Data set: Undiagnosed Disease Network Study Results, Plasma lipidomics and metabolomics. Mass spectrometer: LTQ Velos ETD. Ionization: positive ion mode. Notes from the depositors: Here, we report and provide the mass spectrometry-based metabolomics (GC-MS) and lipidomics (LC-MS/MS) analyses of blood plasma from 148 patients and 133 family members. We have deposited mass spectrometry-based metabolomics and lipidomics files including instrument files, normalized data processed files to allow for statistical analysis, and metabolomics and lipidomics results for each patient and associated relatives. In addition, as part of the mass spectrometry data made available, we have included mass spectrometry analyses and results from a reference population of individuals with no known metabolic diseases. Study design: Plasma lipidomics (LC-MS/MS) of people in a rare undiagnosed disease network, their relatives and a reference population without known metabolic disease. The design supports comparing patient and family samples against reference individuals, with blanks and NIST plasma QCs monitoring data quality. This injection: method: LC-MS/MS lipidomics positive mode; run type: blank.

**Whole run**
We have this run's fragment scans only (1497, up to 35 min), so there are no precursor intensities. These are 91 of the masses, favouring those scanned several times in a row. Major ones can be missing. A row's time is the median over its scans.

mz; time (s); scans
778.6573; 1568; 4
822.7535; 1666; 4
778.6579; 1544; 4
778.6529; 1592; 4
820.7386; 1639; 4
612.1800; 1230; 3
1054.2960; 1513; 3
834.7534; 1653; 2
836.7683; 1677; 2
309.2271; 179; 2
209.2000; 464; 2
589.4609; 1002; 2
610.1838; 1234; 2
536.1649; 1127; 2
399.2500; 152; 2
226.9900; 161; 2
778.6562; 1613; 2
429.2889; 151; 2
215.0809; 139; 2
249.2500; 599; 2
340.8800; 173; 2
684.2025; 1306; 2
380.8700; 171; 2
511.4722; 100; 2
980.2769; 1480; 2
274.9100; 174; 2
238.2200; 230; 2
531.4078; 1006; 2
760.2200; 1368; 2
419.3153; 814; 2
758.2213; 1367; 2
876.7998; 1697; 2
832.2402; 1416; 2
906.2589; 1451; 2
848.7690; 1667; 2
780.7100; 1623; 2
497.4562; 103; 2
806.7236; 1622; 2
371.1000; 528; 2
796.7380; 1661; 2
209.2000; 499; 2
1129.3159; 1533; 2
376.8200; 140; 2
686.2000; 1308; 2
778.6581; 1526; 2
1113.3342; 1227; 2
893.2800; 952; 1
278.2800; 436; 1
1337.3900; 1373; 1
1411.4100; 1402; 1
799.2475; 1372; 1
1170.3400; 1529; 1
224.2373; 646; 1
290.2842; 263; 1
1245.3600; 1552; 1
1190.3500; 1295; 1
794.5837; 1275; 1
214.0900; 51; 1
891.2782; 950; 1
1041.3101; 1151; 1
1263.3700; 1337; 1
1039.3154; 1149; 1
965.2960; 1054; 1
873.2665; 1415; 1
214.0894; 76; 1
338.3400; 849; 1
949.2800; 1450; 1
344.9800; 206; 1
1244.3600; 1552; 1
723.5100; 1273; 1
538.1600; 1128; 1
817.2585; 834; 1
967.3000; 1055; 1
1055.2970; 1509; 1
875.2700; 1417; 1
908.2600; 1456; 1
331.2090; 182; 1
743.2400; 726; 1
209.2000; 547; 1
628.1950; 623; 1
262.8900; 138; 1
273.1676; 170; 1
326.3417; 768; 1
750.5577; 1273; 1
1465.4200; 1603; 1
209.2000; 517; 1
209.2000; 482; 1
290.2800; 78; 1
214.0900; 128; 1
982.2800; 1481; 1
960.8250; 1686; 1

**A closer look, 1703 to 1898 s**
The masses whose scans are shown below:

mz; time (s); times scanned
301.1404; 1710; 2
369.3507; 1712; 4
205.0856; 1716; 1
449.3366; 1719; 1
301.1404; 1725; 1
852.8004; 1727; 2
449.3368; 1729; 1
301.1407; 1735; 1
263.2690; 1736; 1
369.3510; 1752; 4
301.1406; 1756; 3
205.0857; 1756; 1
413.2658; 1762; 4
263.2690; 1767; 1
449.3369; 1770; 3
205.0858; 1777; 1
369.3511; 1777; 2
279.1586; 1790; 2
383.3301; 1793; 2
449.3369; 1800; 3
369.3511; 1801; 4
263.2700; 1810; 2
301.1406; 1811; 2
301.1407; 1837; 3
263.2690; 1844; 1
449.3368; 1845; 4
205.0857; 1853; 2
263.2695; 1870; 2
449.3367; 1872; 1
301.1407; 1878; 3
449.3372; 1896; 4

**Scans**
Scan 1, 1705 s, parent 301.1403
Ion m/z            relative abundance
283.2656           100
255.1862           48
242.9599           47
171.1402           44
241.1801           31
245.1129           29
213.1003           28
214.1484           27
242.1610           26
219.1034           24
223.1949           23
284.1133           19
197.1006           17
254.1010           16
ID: Ion formula probably C16H22NaO4+. A better scan would help confirm this. Much of the strong signal is not assigned to this ion.

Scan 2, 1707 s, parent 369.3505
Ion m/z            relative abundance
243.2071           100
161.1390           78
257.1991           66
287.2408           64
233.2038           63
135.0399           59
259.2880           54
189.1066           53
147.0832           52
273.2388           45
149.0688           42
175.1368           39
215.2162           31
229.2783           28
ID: Ion formula probably C27H45+. A better scan would help confirm this. Much of the strong signal is not assigned to this ion.

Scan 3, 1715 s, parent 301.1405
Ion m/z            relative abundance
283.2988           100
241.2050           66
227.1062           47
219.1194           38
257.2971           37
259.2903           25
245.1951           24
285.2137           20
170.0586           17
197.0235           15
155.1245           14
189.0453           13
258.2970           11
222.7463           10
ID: The ion is C16H22NaO4+. A better scan would help confirm this. Much of the strong signal is not assigned to this ion.

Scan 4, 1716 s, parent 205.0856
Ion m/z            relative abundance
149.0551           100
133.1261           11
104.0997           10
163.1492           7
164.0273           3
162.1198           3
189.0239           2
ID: The ion is C12H13O3+. A better scan would help confirm this. Much of the strong signal is not assigned to this ion.

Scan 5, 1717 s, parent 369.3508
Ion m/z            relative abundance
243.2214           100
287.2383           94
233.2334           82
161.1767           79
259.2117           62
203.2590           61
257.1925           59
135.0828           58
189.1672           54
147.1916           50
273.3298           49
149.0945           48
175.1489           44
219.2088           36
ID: The ion is C27H45+. A better scan would help confirm this. Much of the strong signal is not assigned to this ion.

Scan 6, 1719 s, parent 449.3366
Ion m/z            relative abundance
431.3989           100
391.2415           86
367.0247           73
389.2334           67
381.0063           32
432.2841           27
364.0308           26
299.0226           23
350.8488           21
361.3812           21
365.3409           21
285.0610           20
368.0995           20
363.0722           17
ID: Ion formula probably C26H45N2O4+. A better scan would help confirm this. Much of the strong signal is not assigned to this ion.

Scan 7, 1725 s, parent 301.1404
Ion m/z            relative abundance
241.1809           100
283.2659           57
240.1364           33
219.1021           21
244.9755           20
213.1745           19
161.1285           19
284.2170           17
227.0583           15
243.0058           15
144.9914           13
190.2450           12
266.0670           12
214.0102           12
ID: Ion formula probably C16H22NaO4+. A better scan would help confirm this.

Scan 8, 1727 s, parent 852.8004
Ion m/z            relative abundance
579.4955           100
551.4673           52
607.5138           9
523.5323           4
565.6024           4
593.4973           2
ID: Ion formula probably C53H106NO6+. A better scan would help confirm this. Much of the strong signal is not assigned to this ion.

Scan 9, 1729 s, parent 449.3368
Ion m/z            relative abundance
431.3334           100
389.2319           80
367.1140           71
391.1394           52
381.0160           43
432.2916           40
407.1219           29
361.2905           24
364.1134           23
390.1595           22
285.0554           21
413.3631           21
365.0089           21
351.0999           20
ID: Ion formula probably C26H45N2O4+. A better scan would help confirm this. Much of the strong signal is not assigned to this ion.

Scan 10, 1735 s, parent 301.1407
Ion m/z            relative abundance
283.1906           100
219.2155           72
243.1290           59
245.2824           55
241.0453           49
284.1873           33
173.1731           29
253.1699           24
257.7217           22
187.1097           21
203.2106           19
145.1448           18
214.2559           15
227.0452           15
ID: Ion formula probably C16H22NaO4+. A better scan would help confirm this. Much of the strong signal is not assigned to this ion.

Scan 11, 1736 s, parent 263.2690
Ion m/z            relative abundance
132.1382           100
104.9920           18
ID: Ion formula probably C14H35N2O2+. Confidence 0.74.
Fragment ions: 132.1382 = C7H18NO+

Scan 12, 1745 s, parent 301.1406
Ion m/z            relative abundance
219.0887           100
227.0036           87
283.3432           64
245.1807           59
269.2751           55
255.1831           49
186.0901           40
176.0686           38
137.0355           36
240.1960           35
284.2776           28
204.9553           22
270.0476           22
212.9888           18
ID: Ion formula probably C16H22NaO4+. A better scan would help confirm this. Much of the strong signal is not assigned to this ion.

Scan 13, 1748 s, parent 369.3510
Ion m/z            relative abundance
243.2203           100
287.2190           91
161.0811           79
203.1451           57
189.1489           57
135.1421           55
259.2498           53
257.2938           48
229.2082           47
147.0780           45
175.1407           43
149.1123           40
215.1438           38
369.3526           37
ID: The ion is C27H45+. A better scan would help confirm this. Much of the strong signal is not assigned to this ion.

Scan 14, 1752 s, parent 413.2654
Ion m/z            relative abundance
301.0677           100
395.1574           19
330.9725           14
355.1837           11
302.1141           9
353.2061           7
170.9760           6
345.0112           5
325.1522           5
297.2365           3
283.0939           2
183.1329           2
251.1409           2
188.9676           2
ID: Ion formula probably C24H38NaO4+. A better scan would help confirm this. Much of the strong signal is not assigned to this ion.

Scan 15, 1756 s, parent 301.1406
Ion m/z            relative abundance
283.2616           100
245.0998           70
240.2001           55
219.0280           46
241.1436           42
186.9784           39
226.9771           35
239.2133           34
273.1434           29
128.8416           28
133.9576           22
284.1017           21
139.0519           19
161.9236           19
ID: Ion formula probably C16H22NaO4+. A better scan would help confirm this. Much of the strong signal is not assigned to this ion.

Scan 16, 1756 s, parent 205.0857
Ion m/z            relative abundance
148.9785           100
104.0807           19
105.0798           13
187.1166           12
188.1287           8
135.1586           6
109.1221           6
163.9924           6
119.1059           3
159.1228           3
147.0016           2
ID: Ion formula probably C12H13O3+. A better scan would help confirm this. Much of the strong signal is not assigned to this ion.

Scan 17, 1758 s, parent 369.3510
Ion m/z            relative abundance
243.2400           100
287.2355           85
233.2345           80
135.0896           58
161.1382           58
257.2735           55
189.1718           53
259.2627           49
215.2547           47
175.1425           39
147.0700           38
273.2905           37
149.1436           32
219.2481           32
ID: Ion formula probably C27H45+. A better scan would help confirm this. Much of the strong signal is not assigned to this ion.

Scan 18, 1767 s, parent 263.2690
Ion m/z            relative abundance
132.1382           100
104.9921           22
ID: Ion formula probably C14H35N2O2+. A better scan would help confirm this. Confidence 0.73.
Fragment ions: 132.1382 = C7H18NO+

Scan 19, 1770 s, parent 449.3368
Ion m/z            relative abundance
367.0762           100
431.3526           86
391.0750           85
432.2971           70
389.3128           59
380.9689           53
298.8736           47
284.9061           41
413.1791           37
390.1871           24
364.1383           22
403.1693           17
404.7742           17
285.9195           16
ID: Ion formula probably C26H45N2O4+. A better scan would help confirm this. Much of the strong signal is not assigned to this ion.

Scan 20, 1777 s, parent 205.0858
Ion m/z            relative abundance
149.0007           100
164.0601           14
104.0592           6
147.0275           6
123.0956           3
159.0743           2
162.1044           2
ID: Ion formula probably C12H13O3+. A better scan would help confirm this. Much of the strong signal is not assigned to this ion.

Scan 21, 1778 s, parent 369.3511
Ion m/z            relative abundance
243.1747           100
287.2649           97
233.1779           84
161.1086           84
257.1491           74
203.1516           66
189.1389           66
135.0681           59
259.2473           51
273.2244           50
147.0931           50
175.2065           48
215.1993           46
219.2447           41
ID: The ion is C27H45+. A better scan would help confirm this. Much of the strong signal is not assigned to this ion.

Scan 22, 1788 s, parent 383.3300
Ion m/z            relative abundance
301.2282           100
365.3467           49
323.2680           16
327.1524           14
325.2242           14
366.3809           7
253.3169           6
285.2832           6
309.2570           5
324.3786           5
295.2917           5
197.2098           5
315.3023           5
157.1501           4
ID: Ion formula probably C27H43O+. A better scan would help confirm this. Much of the strong signal is not assigned to this ion.

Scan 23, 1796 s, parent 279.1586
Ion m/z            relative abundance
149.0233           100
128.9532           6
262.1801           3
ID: Likely formula C16H22O4 ([M+H]+, ion C16H23O4+). Confidence 0.98.
Fragment ions: 149.0233 = C8H5O3+

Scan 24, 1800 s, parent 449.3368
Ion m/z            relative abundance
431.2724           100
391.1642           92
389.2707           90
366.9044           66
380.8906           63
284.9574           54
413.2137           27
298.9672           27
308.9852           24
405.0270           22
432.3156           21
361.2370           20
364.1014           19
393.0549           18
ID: Ion formula probably C26H45N2O4+. A better scan would help confirm this. Much of the strong signal is not assigned to this ion.

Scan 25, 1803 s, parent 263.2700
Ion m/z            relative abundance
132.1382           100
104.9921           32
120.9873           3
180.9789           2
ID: Ion formula probably C14H35N2O2+. A better scan would help confirm this. Confidence 0.66.
Fragment ions: 132.1382 = C7H18NO+

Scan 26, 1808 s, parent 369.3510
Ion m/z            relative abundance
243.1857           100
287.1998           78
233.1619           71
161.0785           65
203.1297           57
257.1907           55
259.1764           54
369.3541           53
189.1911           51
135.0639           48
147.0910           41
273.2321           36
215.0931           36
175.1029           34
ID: The ion is C27H45+. A better scan would help confirm this. Much of the strong signal is not assigned to this ion.

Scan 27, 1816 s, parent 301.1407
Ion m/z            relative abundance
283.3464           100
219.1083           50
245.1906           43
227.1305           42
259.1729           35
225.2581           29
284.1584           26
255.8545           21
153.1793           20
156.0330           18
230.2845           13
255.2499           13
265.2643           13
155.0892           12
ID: Ion formula probably C16H22NaO4+. A better scan would help confirm this.

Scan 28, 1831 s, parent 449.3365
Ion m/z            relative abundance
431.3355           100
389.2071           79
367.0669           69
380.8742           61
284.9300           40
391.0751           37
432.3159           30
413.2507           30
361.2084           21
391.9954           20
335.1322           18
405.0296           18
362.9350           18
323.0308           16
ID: Ion formula probably C26H45N2O4+. A better scan would help confirm this. Much of the strong signal is not assigned to this ion.

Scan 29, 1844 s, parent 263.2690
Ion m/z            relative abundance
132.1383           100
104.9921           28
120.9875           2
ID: Ion formula probably C14H35N2O2+. A better scan would help confirm this. Confidence 0.73.
Fragment ions: 132.1383 = C7H18NO+

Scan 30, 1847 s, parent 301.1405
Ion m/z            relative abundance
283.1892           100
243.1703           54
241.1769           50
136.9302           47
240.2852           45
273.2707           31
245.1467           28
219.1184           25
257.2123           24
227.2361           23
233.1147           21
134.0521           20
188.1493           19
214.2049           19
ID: The ion is C16H22NaO4+. A better scan would help confirm this.

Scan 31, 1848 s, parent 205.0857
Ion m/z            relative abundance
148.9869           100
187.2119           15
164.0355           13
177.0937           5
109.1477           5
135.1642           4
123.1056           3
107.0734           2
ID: Ion formula probably C12H13O3+. A better scan would help confirm this. Much of the strong signal is not assigned to this ion.

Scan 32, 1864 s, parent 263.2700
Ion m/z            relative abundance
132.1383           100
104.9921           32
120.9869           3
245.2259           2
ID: Ion formula probably C14H35N2O2+. A better scan would help confirm this. Confidence 0.67.
Fragment ions: 132.1383 = C7H18NO+

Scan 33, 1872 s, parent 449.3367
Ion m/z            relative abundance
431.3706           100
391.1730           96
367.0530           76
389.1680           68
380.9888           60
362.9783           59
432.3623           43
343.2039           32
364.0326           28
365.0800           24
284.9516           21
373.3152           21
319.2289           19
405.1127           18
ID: Ion formula probably C26H45N2O4+. A better scan would help confirm this. Much of the strong signal is not assigned to this ion.

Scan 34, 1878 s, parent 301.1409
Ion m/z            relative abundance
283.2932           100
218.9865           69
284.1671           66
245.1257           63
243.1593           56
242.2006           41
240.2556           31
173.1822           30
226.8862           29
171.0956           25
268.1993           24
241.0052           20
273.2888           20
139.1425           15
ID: Ion formula probably C16H22NaO4+. A better scan would help confirm this. Much of the strong signal is not assigned to this ion.

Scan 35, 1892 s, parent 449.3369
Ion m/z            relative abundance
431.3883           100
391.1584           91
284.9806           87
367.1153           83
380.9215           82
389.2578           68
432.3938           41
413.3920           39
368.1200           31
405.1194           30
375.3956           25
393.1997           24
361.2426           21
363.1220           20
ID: Ion formula probably C26H45N2O4+. A better scan would help confirm this. Much of the strong signal is not assigned to this ion.

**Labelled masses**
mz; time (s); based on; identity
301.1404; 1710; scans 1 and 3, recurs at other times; tentatively C16H22NaO4+ (the spectrum may be mixed) (perhaps background, or a peak's tail)
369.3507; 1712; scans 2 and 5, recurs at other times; tentatively C27H45+ (the spectrum may be mixed) (perhaps background, or a peak's tail)
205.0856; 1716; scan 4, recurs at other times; probably C12H13O3+ (the spectrum may be mixed) (perhaps background, or a peak's tail)
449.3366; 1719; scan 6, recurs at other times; tentatively C26H45N2O4+ (the spectrum may be mixed) (perhaps background, or a peak's tail)
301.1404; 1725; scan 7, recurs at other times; tentatively C16H22NaO4+ (perhaps background, or a peak's tail)
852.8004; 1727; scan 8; tentatively C53H106NO6+ (the spectrum may be mixed)
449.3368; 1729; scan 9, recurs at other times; tentatively C26H45N2O4+ (the spectrum may be mixed) (perhaps background, or a peak's tail)
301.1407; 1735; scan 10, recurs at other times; tentatively C16H22NaO4+ (the spectrum may be mixed) (perhaps background, or a peak's tail)
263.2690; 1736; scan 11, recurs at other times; tentatively C14H35N2O2+ (perhaps background, or a peak's tail)
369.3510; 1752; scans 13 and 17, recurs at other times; probably C27H45+ (the spectrum may be mixed) (perhaps background, or a peak's tail)
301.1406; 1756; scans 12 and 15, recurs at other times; tentatively C16H22NaO4+ (the spectrum may be mixed) (perhaps background, or a peak's tail)
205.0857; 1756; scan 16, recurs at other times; tentatively C12H13O3+ (the spectrum may be mixed) (perhaps background, or a peak's tail)
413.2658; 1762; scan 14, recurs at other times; tentatively C24H38NaO4+ (the spectrum may be mixed) (perhaps background, or a peak's tail)
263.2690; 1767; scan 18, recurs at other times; tentatively C14H35N2O2+ (perhaps background, or a peak's tail)
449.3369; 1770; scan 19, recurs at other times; tentatively C26H45N2O4+ (the spectrum may be mixed) (perhaps background, or a peak's tail)
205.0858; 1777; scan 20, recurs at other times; tentatively C12H13O3+ (the spectrum may be mixed) (perhaps background, or a peak's tail)
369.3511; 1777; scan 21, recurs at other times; probably C27H45+ (the spectrum may be mixed) (perhaps background, or a peak's tail)
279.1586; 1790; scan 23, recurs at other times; probably C16H22O4 [M+H]+ (perhaps background, or a peak's tail)
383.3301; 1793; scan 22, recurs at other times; tentatively C27H43O+ (the spectrum may be mixed) (perhaps background, or a peak's tail)
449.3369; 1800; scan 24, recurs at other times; tentatively C26H45N2O4+ (the spectrum may be mixed) (perhaps background, or a peak's tail)
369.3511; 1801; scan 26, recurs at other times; probably C27H45+ (the spectrum may be mixed) (perhaps background, or a peak's tail)
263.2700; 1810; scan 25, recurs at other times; tentatively C14H35N2O2+ (perhaps background, or a peak's tail)
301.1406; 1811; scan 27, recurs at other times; tentatively C16H22NaO4+ (perhaps background, or a peak's tail)
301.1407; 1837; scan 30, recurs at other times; probably C16H22NaO4+ (perhaps background, or a peak's tail)
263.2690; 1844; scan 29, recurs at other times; tentatively C14H35N2O2+ (perhaps background, or a peak's tail)
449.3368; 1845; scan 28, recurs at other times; tentatively C26H45N2O4+ (the spectrum may be mixed) (perhaps background, or a peak's tail)
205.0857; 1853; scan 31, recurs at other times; tentatively C12H13O3+ (the spectrum may be mixed) (perhaps background, or a peak's tail)
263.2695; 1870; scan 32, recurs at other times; tentatively C14H35N2O2+ (perhaps background, or a peak's tail)
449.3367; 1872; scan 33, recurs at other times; tentatively C26H45N2O4+ (the spectrum may be mixed) (perhaps background, or a peak's tail)
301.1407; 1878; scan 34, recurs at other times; tentatively C16H22NaO4+ (the spectrum may be mixed) (perhaps background, or a peak's tail)
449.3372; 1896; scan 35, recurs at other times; tentatively C26H45N2O4+ (the spectrum may be mixed) (perhaps background, or a peak's tail)